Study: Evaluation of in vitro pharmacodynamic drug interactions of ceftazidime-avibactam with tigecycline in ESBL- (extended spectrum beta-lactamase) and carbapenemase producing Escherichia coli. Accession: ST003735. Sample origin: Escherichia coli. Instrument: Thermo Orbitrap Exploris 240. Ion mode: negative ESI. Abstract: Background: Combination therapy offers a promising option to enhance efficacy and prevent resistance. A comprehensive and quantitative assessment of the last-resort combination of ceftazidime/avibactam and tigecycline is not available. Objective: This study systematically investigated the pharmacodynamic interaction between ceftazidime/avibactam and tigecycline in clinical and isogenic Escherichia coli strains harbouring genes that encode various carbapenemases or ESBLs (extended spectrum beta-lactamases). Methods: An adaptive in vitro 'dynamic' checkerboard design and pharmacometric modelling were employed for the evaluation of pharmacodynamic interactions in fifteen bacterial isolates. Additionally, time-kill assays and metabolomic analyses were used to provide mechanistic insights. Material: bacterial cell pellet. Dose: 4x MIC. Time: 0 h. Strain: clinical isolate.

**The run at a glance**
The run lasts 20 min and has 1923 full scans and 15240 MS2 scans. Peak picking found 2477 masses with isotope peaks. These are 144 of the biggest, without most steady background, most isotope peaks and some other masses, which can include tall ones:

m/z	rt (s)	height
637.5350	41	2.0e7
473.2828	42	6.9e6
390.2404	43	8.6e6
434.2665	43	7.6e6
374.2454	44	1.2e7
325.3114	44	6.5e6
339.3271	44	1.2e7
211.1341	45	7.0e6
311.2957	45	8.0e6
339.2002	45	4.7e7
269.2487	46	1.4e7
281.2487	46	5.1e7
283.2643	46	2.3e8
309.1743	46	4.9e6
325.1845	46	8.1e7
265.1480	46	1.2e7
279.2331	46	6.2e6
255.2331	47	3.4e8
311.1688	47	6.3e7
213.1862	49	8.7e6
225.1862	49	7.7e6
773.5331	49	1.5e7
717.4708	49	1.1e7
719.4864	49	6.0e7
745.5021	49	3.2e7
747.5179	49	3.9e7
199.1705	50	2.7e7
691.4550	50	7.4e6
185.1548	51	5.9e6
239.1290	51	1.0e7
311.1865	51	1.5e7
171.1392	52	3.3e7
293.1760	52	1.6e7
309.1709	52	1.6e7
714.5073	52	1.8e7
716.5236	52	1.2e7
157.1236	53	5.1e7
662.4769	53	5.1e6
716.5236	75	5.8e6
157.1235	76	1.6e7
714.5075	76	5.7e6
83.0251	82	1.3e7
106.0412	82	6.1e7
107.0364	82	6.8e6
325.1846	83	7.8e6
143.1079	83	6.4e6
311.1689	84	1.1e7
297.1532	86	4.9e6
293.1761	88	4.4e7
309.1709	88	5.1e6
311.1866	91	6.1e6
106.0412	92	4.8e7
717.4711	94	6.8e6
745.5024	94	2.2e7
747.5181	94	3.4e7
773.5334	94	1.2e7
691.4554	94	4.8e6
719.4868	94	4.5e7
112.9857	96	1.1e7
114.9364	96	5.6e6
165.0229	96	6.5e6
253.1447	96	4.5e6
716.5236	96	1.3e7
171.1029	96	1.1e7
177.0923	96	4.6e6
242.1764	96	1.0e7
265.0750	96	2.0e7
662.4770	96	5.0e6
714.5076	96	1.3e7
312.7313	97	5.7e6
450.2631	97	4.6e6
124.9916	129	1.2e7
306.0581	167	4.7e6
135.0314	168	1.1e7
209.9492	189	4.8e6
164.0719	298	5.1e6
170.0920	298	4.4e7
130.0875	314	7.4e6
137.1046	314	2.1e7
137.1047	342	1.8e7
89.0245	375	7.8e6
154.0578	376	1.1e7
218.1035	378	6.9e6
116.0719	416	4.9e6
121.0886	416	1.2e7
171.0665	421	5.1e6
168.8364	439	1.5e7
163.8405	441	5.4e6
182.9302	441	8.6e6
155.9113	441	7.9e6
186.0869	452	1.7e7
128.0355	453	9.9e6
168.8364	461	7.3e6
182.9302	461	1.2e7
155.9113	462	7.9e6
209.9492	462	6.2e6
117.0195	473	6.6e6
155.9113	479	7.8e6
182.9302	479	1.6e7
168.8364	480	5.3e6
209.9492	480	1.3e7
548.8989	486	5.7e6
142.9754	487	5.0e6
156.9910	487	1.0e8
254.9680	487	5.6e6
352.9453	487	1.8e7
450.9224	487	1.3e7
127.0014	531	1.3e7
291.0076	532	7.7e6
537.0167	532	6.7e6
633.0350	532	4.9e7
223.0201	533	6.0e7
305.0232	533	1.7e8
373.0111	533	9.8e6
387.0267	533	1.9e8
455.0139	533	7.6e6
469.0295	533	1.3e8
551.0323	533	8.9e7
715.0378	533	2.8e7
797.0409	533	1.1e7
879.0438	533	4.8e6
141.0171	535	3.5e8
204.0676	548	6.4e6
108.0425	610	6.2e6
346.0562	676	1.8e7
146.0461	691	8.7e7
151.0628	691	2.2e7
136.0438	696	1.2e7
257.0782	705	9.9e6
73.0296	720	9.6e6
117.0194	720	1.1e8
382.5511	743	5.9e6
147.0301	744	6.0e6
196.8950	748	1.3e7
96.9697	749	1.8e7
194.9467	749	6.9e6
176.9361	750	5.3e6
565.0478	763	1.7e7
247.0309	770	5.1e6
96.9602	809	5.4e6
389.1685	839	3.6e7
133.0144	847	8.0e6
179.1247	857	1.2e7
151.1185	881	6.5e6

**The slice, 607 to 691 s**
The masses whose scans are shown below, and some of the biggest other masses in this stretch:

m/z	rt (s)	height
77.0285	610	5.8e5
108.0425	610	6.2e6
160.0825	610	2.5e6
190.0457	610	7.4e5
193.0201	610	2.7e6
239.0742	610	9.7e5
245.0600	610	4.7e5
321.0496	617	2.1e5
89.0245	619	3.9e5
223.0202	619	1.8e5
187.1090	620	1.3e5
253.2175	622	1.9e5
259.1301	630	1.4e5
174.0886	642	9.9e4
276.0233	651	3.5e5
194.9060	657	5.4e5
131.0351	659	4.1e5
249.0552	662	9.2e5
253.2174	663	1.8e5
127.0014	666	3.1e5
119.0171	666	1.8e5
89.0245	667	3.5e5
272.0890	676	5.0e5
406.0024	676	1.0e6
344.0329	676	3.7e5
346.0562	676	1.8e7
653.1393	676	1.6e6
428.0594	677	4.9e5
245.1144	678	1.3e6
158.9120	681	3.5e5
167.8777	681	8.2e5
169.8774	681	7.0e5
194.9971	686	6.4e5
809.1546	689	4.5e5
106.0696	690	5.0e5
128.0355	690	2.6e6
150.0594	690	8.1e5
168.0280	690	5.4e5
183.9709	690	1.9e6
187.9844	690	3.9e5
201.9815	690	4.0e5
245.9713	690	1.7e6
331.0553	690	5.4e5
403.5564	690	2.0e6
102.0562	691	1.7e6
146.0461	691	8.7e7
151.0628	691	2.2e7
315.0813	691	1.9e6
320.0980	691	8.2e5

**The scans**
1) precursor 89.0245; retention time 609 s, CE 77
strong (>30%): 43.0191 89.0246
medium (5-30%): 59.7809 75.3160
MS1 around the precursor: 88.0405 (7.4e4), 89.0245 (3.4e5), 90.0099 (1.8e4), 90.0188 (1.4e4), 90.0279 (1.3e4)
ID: Ion formula C3H5O3-; adduct and structure open. This scan alone may not settle the call.
Peak formulas, by exact mass: 89.0246: precursor; 43.0191: C2H3O- (loss of CH2O2)

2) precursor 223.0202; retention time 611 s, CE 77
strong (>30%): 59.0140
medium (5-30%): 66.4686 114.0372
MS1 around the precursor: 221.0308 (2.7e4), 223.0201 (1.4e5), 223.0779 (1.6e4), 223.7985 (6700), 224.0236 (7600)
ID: Probably not a sample metabolite as such: salt cluster ion, C6H9O6Na2-. This scan alone may not settle the call.

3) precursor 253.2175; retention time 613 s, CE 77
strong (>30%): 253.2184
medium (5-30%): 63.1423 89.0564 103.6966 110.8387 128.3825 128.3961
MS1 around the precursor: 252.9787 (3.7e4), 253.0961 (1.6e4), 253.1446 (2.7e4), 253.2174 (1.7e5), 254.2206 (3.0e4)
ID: Ion formula C16H29O2-; adduct and structure open. This scan alone may not settle the call.

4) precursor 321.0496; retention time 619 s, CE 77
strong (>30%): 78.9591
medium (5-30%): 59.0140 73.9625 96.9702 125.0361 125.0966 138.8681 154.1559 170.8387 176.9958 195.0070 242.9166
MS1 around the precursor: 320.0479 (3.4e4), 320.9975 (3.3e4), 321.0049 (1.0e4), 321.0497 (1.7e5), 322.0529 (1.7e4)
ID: C10H15N2O8P, [M-H]-: Thymidine 5'-monophosphate or an isomer (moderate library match). Cc1cn(C2CC(O)C(COP(=O)(O)O)O2)c(=O)[nH]c1=O. Class: Nucleosides, nucleotides, and analogues / Pyrimidine nucleotides.
Peak formulas, by exact mass: 195.0070: C5H8O6P-; 176.9958: C5H6O5P-; 125.0361: C5H5N2O2-; 96.9702: H2O4P-; 78.9591: O3P-

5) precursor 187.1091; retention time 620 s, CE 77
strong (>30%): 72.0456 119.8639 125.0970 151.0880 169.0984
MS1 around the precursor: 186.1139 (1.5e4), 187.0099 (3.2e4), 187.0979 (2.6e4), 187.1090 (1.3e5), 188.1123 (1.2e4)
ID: Ion C8H15N2O3-, likely [M-H]- of C8H16N2O3; structure open.
Peak formulas, by exact mass: 169.0984: C8H13N2O2- (loss of H2O); 151.0880: C8H11N2O- (loss of 2 H2O); 72.0456: C3H6NO-
Candidates for C8H16N2O3 [M-H]-, with the chance of each: Succinate acylated putrescine, NCCCCNC(=O)CCC(=O)O 8%; CC(C)NC(=O)CCC(N)C(=O)O 5%; 4-hydroxyoctanediamide, NC(=O)CCCC(O)CCC(N)=O 5%; other 82%

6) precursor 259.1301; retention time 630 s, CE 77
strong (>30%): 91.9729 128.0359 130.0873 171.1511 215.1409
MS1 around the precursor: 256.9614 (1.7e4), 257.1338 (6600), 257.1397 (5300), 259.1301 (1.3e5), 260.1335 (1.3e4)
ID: Ion formula C11H19N2O5-; adduct and structure open. Likely class: Carboxylic acids and derivatives.
Peak formulas, by exact mass: 215.1409: C10H19N2O3- (loss of CO2); 171.1511: C9H19N2O- (loss of C2O4); 130.0873: C6H12NO2-; 128.0359: C5H6NO3-

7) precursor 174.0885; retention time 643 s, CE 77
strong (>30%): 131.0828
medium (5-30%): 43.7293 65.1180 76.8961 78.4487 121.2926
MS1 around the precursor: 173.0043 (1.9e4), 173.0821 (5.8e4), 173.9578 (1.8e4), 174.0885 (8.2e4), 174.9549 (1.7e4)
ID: Ion C6H12N3O3-, likely [M-H]- of C6H13N3O3; structure open. Likely class: Carboxylic acids and derivatives. This scan alone may not settle the call.
Peak formulas, by exact mass: 131.0828: C5H11N2O2- (loss of HNCO)
Candidates for C6H13N3O3 [M-H]-, with the chance of each: Citrulline, NC(=O)NCCCC(N)C(=O)O 32%; other 68%

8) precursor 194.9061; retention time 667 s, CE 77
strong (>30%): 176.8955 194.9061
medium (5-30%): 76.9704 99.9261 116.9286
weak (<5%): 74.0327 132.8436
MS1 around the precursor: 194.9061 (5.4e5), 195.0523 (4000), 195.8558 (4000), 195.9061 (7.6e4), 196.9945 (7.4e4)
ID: Likely inorganic or metal-containing ion.

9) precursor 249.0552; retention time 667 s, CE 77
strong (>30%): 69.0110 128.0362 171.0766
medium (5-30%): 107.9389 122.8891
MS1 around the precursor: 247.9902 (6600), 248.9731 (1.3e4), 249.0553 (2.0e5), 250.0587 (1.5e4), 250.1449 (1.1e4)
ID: [M-H]- of C8H14N2O5S; probably gamma-Glutamylcysteine, NC(CCC(=O)NC(CS)C(=O)O)C(=O)O or a near isomer.

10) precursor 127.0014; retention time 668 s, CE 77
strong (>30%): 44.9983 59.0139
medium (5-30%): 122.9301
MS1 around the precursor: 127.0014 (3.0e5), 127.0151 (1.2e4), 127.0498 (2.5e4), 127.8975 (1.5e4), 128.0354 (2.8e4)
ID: Probably not a sample metabolite as such: salt cluster ion, C3H4O4Na-. This scan alone may not settle the call.

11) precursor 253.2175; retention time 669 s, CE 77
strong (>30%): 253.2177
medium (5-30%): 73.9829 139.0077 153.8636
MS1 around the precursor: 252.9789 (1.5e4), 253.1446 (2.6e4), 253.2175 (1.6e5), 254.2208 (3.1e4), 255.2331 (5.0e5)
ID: Ion formula C16H29O2-; adduct and structure open.

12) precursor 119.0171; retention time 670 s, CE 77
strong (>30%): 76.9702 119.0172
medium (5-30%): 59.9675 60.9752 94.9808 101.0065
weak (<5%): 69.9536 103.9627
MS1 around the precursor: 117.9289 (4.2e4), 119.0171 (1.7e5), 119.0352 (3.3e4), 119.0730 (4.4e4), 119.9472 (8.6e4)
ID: Ion formula probably C4H7O2S-. Likely class: Sulfonyls.
Peak formulas, by exact mass: 119.0172: precursor; 101.0065: C4H5OS- (loss of H2O); 76.9702: CHO2S- (loss of C3H6); 60.9752: CHOS- (loss of C3H6O)

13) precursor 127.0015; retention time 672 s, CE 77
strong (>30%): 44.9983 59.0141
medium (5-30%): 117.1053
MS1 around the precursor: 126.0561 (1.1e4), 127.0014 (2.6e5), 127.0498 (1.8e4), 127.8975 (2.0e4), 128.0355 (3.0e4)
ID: Probably not a sample metabolite as such: salt cluster ion, C3H4O4Na-.

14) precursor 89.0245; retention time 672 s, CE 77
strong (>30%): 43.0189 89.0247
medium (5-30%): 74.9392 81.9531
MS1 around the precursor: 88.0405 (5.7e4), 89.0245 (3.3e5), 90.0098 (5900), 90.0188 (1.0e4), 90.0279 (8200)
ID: Ion formula C3H5O3-; adduct and structure open.
Peak formulas, by exact mass: 89.0247: precursor; 43.0189: C2H3O- (loss of CH2O2)

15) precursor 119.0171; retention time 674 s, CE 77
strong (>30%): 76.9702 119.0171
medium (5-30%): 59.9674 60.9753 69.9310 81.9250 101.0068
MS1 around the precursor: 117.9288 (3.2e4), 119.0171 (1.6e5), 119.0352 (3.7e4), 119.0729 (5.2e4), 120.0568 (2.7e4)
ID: Ion formula probably C4H7O2S-. Likely class: Sulfonyls.
Peak formulas, by exact mass: 119.0171: precursor; 101.0068: C4H5OS- (loss of H2O); 76.9702: CHO2S- (loss of C3H6); 60.9753: CHOS- (loss of C3H6O)

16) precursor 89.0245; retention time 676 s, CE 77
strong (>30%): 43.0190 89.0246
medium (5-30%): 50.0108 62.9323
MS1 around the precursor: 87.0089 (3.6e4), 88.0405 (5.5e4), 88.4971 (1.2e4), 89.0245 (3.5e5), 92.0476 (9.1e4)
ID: Ion formula C3H5O3-; adduct and structure open.
Peak formulas, by exact mass: 89.0246: precursor; 43.0190: C2H3O- (loss of CH2O2)

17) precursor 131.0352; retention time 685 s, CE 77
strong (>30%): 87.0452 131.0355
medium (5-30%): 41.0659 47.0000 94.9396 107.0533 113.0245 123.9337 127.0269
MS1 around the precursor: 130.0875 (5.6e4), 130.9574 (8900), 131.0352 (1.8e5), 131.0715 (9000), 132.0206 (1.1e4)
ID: Ion formula C5H7O4-; adduct and structure open.
Peak formulas, by exact mass: 131.0355: precursor; 113.0245: C5H5O3- (loss of H2O); 87.0452: C4H7O2- (loss of CO2)

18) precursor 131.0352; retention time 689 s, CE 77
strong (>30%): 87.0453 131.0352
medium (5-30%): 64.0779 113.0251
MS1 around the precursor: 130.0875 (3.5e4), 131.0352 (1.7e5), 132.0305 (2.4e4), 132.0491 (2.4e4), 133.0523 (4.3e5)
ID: Ion formula C5H7O4-; adduct and structure open.
Peak formulas, by exact mass: 131.0352: precursor; 113.0251: C5H5O3- (loss of H2O); 87.0453: C4H7O2- (loss of CO2)

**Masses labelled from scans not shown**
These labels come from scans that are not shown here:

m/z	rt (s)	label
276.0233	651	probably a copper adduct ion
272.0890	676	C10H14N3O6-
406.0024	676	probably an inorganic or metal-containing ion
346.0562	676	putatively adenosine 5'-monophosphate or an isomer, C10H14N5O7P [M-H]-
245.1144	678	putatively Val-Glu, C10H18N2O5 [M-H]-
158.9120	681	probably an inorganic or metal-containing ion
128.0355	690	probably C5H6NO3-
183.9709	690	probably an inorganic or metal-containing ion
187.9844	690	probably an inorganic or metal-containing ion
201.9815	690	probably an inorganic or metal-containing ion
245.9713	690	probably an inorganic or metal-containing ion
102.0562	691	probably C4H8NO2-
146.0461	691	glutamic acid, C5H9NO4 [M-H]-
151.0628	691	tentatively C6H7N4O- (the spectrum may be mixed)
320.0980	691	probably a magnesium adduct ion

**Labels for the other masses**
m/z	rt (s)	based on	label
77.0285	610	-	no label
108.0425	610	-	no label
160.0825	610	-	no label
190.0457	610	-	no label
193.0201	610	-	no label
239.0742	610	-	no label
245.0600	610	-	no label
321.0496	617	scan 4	tentatively Thymidine 5'-monophosphate or an isomer, C10H15N2O8P [M-H]-
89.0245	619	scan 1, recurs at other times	probably C3H5O3- (perhaps background, or a peak's tail)
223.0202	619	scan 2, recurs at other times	probably a salt cluster ion (perhaps background, or a peak's tail)
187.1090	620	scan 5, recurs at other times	probably C8H16N2O3 [M-H]- (perhaps background, or a peak's tail)
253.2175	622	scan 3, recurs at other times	probably C16H29O2- (perhaps background, or a peak's tail)
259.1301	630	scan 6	C11H19N2O5-
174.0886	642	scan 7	probably C6H13N3O3 [M-H]-
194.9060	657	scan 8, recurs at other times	probably an inorganic or metal-containing ion (perhaps background, or a peak's tail)
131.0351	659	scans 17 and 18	C5H7O4-
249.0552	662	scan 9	likely gamma-Glutamylcysteine or an isomer, C8H14N2O5S [M-H]-
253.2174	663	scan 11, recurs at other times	probably C16H29O2- (perhaps background, or a peak's tail)
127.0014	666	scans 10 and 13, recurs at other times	probably a salt cluster ion (perhaps background, or a peak's tail)
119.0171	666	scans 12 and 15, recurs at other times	tentatively C4H7O2S- (perhaps background, or a peak's tail)
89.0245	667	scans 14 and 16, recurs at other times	C3H5O3- (perhaps background, or a peak's tail)
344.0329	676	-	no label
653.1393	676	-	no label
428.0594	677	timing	probably [M-H+CH3COONa]- of the molecule that gives 346.0562 (putatively adenosine 5'-monophosphate or an isomer)
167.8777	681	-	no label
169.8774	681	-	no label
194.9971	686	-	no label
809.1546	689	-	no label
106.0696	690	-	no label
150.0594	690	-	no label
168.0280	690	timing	probably [M+Na-2H]- of the molecule that gives 146.0461 (glutamic acid)
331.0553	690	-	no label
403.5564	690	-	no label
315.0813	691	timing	probably [2M+Na-2H]- of the molecule that gives 146.0461 (glutamic acid)

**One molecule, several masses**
- At 676 s, 2 masses probably come from one molecule, putatively adenosine 5'-monophosphate or an isomer (C10H14N5O7P): 346.0562 [M-H]- and 428.0594 [M-H+CH3COONa]-.
- At 691 s, 3 masses probably come from one molecule, glutamic acid (C5H9NO4): 146.0461 [M-H]-, 168.0280 [M+Na-2H]- and 315.0813 [2M+Na-2H]-.